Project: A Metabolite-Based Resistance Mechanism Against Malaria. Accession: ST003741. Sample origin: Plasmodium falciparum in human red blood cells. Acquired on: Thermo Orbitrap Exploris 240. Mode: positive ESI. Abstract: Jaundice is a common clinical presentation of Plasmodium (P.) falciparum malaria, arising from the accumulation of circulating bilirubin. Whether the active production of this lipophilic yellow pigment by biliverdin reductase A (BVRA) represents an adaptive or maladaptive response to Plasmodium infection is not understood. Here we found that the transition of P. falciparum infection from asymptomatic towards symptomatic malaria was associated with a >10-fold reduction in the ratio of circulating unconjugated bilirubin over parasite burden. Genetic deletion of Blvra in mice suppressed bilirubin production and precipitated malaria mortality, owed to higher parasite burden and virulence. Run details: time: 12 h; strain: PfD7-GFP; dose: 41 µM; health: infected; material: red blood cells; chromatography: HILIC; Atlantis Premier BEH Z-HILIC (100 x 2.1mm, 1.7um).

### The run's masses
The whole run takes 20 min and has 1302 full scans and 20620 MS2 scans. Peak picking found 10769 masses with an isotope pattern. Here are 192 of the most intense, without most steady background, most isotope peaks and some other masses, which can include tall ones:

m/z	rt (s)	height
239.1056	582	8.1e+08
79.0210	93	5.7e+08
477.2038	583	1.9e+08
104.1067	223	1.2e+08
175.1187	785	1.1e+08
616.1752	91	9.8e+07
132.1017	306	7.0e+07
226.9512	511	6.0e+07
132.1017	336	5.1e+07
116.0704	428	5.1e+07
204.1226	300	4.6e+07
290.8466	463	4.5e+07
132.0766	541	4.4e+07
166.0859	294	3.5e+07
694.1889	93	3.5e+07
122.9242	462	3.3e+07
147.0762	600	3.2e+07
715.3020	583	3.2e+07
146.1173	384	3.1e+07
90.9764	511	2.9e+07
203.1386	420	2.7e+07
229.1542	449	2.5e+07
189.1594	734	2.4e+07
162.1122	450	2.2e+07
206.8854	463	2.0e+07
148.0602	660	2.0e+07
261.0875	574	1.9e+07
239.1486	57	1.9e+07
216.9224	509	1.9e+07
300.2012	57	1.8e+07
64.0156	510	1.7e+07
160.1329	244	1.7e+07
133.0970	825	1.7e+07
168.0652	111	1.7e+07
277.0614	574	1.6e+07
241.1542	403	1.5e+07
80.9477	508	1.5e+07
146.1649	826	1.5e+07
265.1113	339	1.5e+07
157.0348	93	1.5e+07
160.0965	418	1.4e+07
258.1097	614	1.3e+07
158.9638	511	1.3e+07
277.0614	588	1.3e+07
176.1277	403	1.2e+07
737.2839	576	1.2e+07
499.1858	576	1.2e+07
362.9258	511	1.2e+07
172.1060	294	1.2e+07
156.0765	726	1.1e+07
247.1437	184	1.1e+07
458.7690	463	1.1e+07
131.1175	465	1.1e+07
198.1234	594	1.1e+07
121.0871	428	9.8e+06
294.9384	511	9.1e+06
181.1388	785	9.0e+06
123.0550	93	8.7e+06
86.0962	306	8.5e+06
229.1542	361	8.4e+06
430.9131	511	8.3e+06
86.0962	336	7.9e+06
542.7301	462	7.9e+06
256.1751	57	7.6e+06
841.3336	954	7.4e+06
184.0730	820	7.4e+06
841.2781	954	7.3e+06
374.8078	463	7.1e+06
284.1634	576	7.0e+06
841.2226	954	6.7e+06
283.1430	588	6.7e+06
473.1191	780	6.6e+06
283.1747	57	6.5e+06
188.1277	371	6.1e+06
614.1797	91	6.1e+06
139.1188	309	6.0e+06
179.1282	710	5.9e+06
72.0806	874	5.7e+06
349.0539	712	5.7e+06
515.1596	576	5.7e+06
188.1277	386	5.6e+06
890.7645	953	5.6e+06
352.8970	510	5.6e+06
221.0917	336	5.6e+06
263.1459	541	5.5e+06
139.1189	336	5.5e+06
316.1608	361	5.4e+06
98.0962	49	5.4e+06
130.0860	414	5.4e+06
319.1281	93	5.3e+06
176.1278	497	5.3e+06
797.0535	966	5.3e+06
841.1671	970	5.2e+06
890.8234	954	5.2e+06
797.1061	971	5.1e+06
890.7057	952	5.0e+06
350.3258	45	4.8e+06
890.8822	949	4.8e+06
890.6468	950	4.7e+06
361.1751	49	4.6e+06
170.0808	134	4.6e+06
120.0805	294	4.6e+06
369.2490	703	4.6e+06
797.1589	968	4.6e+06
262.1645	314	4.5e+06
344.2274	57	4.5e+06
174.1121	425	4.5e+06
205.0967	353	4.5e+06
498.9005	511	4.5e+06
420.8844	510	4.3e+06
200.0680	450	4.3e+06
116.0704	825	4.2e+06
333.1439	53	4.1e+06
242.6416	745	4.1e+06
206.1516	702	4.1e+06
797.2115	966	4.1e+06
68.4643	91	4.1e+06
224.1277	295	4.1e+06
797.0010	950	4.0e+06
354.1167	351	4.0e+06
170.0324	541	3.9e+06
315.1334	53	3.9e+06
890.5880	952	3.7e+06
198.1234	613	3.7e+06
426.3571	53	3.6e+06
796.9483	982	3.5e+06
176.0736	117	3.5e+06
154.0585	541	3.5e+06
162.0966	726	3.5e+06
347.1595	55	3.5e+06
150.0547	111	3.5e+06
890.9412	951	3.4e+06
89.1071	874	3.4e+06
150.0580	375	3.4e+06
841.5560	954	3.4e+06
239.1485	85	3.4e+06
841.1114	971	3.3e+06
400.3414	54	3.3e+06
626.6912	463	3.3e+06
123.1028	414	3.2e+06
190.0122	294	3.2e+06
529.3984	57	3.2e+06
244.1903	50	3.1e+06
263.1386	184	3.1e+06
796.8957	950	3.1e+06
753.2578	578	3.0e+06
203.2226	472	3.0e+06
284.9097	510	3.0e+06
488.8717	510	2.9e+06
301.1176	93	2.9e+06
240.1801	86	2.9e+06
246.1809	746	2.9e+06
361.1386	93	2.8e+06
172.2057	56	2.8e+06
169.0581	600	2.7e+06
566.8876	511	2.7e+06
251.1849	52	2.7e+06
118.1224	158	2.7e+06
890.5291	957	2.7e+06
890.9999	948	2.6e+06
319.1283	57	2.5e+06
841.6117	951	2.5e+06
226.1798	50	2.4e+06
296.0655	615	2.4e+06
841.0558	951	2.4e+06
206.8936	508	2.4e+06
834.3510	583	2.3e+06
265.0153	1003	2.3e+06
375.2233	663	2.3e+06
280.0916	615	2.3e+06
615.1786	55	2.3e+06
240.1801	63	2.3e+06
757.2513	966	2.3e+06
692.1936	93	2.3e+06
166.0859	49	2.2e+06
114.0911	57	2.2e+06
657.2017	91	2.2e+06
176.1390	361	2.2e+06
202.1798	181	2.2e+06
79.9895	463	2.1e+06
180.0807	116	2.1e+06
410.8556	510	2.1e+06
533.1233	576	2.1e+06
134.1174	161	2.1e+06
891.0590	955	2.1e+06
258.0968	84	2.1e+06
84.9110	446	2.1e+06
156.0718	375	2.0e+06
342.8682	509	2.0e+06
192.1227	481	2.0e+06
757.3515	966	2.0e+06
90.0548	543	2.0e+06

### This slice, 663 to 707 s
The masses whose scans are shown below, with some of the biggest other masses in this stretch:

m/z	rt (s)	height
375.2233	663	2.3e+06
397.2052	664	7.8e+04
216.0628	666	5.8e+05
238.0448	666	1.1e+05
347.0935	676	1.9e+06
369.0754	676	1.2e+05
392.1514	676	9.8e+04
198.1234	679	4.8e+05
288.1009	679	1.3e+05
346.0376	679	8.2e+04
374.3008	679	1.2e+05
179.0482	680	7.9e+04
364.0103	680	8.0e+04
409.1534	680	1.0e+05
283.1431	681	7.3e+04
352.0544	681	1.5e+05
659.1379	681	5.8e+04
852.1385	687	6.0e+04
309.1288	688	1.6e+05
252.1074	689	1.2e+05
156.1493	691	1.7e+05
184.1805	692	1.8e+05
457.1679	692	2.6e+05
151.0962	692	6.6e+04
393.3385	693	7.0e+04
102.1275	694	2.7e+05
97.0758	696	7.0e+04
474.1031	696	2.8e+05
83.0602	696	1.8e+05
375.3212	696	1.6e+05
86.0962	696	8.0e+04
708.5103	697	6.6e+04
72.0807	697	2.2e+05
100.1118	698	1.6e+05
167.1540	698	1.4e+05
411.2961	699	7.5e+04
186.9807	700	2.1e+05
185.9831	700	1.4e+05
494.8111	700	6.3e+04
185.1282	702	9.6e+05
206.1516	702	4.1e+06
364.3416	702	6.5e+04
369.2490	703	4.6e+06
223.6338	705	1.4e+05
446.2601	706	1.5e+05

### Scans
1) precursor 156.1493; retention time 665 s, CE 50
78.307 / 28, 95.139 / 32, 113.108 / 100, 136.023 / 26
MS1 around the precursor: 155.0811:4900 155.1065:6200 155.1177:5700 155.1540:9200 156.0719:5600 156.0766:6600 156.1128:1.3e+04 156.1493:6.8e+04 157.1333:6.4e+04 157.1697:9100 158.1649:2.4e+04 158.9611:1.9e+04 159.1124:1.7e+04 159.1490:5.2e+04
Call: C8H18N3+; most likely C8H17N3 as [M+H]+. No structure assigned. This scan alone may not settle the call.
Annotated peaks: 113.108 = C6H13N2+ (C2H5N lost)

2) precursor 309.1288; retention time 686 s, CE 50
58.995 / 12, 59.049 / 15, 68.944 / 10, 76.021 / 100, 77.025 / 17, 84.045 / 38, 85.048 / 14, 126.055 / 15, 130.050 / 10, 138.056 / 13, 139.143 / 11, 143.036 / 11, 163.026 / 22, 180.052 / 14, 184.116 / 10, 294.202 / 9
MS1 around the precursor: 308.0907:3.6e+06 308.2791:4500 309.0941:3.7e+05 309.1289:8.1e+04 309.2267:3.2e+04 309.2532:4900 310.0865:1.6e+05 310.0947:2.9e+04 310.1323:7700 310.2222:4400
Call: Ion formula probably C11H21N2O8+. The call may need more than this one scan. The spectrum may be mixed.

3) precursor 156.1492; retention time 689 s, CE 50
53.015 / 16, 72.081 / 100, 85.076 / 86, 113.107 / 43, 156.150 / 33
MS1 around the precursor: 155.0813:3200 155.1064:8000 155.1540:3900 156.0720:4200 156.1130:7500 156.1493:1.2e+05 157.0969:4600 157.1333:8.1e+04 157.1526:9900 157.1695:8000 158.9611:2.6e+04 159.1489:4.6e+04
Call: C8H18N3+; most likely C8H17N3 as [M+H]+. No structure assigned.
Annotated peaks: 72.081 = C4H10N+ (C4H8N2 lost); 85.076 = C4H9N2+ (C4H9N lost); 113.107 = C6H13N2+ (C2H5N lost); 156.150 = C8H18N3+ (precursor)

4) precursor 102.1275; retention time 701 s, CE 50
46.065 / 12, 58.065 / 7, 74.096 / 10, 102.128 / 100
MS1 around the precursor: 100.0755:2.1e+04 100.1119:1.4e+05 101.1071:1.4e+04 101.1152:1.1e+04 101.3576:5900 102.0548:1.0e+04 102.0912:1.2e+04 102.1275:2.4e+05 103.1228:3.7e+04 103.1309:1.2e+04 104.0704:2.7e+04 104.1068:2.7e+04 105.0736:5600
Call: Likely Triethylamine, CCN(CC)CC (C6H15N, [M+H]+). Class: Organonitrogen compounds.
Possible structures for C6H15N [M+H]+ (probability): 0.71 Triethylamine, CCN(CC)CC; 0.29 something else
Annotated peaks: 46.065 = C2H8N+ (C4H8 lost); 58.065 = C3H8N+ (C3H8 lost); 74.096 = C4H12N+ (C2H4 lost); 102.128 = C6H16N+ (precursor)

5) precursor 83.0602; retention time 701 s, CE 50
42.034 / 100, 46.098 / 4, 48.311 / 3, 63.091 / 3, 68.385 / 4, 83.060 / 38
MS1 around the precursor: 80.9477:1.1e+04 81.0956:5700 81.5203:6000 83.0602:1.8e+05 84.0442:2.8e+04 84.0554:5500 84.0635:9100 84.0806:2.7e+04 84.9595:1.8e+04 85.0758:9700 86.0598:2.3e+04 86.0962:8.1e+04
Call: Ion formula C4H7N2+; adduct and structure open. This scan alone may not settle the call.
Annotated peaks: 42.034 = C2H4N+ (C2H3N lost); 83.060 = C4H7N2+ (precursor)

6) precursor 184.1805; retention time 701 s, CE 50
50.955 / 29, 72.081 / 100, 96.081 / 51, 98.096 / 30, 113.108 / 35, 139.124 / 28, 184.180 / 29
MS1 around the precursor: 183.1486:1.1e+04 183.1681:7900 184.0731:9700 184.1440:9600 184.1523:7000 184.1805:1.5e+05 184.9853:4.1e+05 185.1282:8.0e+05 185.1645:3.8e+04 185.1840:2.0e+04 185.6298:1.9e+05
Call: C10H22N3+; most likely C10H21N3 as [M+H]+. No structure assigned.
Possible structures for C10H21N3 [M+H]+ (probability): 0.18 N'-(3,4,5,6-tetrahydro-2H-azepin-7-yl)butane-1,4-diamine, NCCCCNC1=NCCCCC1; 0.82 something else
Annotated peaks: 72.081 = C4H10N+; 96.081 = C6H10N+ (C4H12N2 lost); 98.096 = C6H12N+ (C4H10N2 lost); 113.108 = C6H13N2+ (C4H9N lost); 139.124 = C8H15N2+ (C2H7N lost); 184.180 = C10H22N3+ (precursor)

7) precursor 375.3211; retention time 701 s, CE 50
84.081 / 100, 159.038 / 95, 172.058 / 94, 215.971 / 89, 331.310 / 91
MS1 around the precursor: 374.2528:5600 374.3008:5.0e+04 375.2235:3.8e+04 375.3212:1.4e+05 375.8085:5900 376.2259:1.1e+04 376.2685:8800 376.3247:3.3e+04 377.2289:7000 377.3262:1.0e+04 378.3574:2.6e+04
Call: Ion formula probably C20H43N2O4+. This scan alone may not settle the call.

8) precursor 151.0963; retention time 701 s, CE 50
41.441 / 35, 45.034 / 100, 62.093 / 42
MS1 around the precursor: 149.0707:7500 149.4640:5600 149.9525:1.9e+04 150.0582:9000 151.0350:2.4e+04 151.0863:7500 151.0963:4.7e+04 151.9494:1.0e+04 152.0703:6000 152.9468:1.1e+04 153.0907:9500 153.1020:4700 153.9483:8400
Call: Likely Triethylene glycol, OCCOCCOCCO (C6H14O4, [M+H]+). This scan alone may not settle the call.
Possible structures for C6H14O4 [M+H]+ (probability): 0.72 Triethylene glycol, OCCOCCOCCO; 0.28 something else
Annotated peaks: 45.034 = C2H5O+

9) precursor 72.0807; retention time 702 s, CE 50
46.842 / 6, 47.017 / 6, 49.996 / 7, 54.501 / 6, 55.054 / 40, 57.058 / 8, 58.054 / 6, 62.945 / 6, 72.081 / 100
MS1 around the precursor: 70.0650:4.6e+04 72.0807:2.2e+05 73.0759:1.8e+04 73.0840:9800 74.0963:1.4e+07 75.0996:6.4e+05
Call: Ion formula C4H10N+; adduct and structure open. This scan alone may not settle the call.

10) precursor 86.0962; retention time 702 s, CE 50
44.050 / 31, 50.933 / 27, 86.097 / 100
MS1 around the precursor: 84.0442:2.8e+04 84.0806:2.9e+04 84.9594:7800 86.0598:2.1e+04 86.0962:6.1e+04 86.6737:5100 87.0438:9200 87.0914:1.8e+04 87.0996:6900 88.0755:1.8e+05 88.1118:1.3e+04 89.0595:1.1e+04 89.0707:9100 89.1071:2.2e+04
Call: C5H12N+; most likely C5H11N as [M+H]+. No structure assigned. This scan alone may not settle the call.
Possible structures (probability): 0.28 Piperidine, C1CCNCC1 as [M+H]+; 0.05 4-aminopentan-2-ol, CC(N)CC(C)O as [M+H-H2O]+; 0.03 3-methylbutan-1-imine, CC(C)CC=N as [M+H]+; 0.64 something else
Annotated peaks: 44.050 = C2H6N+ (C3H6 lost); 86.097 = C5H12N+ (precursor)

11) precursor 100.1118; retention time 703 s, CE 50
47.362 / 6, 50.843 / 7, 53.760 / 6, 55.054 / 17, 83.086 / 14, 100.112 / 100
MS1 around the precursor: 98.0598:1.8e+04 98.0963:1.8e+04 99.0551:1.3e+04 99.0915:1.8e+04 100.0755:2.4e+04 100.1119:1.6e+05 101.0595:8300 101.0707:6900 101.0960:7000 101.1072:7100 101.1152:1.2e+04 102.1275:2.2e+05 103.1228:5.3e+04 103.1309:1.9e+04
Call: Ion formula C6H14N+; adduct and structure open.
Annotated peaks: 55.054 = C4H7+ (C2H7N lost); 83.086 = C6H11+ (NH3 lost); 100.112 = C6H14N+ (precursor)

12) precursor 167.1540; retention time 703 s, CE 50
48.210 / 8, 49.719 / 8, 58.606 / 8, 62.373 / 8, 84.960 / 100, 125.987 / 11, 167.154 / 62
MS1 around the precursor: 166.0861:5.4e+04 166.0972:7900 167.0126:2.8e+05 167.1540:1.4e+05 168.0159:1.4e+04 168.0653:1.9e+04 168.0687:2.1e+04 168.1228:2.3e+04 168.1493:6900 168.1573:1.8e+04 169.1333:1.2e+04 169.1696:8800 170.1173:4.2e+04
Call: Likely inorganic or metal-containing ion. This scan alone may not settle the call. The spectrum may be mixed.

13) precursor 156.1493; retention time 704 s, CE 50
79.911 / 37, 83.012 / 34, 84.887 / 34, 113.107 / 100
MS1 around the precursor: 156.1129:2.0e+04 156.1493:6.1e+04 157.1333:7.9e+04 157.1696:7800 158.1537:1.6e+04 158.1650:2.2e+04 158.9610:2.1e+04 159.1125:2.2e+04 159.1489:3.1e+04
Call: C8H18N3+; most likely C8H17N3 as [M+H]+. No structure assigned. Much of the strong signal is not assigned to this ion.

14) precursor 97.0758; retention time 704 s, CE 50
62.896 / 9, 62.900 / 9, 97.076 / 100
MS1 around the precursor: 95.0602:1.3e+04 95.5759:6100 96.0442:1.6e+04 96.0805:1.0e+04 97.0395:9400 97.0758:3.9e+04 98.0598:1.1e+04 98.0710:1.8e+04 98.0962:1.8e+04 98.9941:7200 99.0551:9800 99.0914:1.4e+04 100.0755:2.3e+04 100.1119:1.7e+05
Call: Ion formula probably C5H9N2+. This scan alone may not settle the call.

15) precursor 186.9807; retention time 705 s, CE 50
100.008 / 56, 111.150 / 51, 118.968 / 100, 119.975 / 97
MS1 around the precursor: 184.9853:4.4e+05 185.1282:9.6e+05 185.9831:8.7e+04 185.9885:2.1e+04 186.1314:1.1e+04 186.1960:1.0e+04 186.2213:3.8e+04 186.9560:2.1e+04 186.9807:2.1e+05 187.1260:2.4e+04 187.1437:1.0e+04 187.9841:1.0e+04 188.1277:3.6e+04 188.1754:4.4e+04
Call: Likely inorganic or metal-containing ion. This scan alone may not settle the call.

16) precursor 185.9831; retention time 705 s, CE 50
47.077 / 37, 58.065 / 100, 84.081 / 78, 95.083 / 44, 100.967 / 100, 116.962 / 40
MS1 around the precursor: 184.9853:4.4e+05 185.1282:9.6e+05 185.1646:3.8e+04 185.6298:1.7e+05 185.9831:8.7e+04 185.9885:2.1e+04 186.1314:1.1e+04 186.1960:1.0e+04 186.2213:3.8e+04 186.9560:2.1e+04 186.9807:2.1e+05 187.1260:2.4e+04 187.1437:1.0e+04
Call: Likely inorganic or metal-containing ion. This scan alone may not settle the call. The spectrum may be mixed.

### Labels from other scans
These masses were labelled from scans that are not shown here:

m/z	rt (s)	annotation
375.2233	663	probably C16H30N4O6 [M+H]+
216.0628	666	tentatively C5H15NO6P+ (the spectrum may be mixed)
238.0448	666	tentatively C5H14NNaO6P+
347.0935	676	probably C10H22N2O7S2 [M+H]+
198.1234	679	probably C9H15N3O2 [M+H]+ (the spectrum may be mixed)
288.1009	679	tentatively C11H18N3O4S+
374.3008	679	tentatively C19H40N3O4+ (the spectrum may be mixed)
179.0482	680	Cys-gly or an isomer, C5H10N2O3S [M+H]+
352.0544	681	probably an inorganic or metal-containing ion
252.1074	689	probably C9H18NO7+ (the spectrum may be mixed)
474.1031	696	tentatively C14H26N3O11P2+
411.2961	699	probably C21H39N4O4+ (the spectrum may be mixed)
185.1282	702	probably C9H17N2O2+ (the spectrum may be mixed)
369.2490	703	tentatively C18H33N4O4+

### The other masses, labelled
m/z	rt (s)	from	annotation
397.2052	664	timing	probably [M+Na]+ of the molecule that gives 375.2233 (C16H30N4O6)
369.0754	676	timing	probably [M+Na]+ of the molecule that gives 347.0935 (C10H22N2O7S2)
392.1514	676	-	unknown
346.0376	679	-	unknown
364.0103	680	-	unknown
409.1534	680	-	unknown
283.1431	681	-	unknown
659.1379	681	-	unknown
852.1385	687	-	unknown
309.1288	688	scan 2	tentatively C11H21N2O8+ (the spectrum may be mixed)
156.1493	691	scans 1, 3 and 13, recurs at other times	probably C8H17N3 [M+H]+ (perhaps background, or a peak's tail)
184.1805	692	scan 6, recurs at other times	probably C10H21N3 [M+H]+ (perhaps background, or a peak's tail)
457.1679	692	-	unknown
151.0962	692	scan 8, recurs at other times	likely Triethylene glycol, C6H14O4 [M+H]+, usually a lab contaminant (perhaps background, or a peak's tail)
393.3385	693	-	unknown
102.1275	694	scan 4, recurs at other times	likely Triethylamine, C6H15N [M+H]+, usually a lab contaminant (perhaps background, or a peak's tail)
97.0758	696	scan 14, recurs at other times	tentatively C5H9N2+ (perhaps background, or a peak's tail)
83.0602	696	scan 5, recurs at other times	probably C4H7N2+ (perhaps background, or a peak's tail)
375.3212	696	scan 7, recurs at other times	tentatively C20H43N2O4+ (perhaps background, or a peak's tail)
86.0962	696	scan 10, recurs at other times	probably C5H11N [M+H]+ (perhaps background, or a peak's tail)
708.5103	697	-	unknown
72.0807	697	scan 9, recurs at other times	probably C4H10N+ (perhaps background, or a peak's tail)
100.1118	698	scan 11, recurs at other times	C6H14N+ (perhaps background, or a peak's tail)
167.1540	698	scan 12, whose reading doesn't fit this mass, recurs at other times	unknown (perhaps background, or a peak's tail)
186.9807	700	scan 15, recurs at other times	probably an inorganic or metal-containing ion (perhaps background, or a peak's tail)
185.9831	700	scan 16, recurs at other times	probably an inorganic or metal-containing ion (perhaps background, or a peak's tail)
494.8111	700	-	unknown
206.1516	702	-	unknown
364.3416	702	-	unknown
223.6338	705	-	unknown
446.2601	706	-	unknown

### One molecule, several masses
- At 663 s, 2 masses probably come from one molecule, C16H30N4O6: 375.2233 [M+H]+ and 397.2052 [M+Na]+.
- At 676 s, 2 masses probably come from one molecule, C10H22N2O7S2: 347.0935 [M+H]+ and 369.0754 [M+Na]+.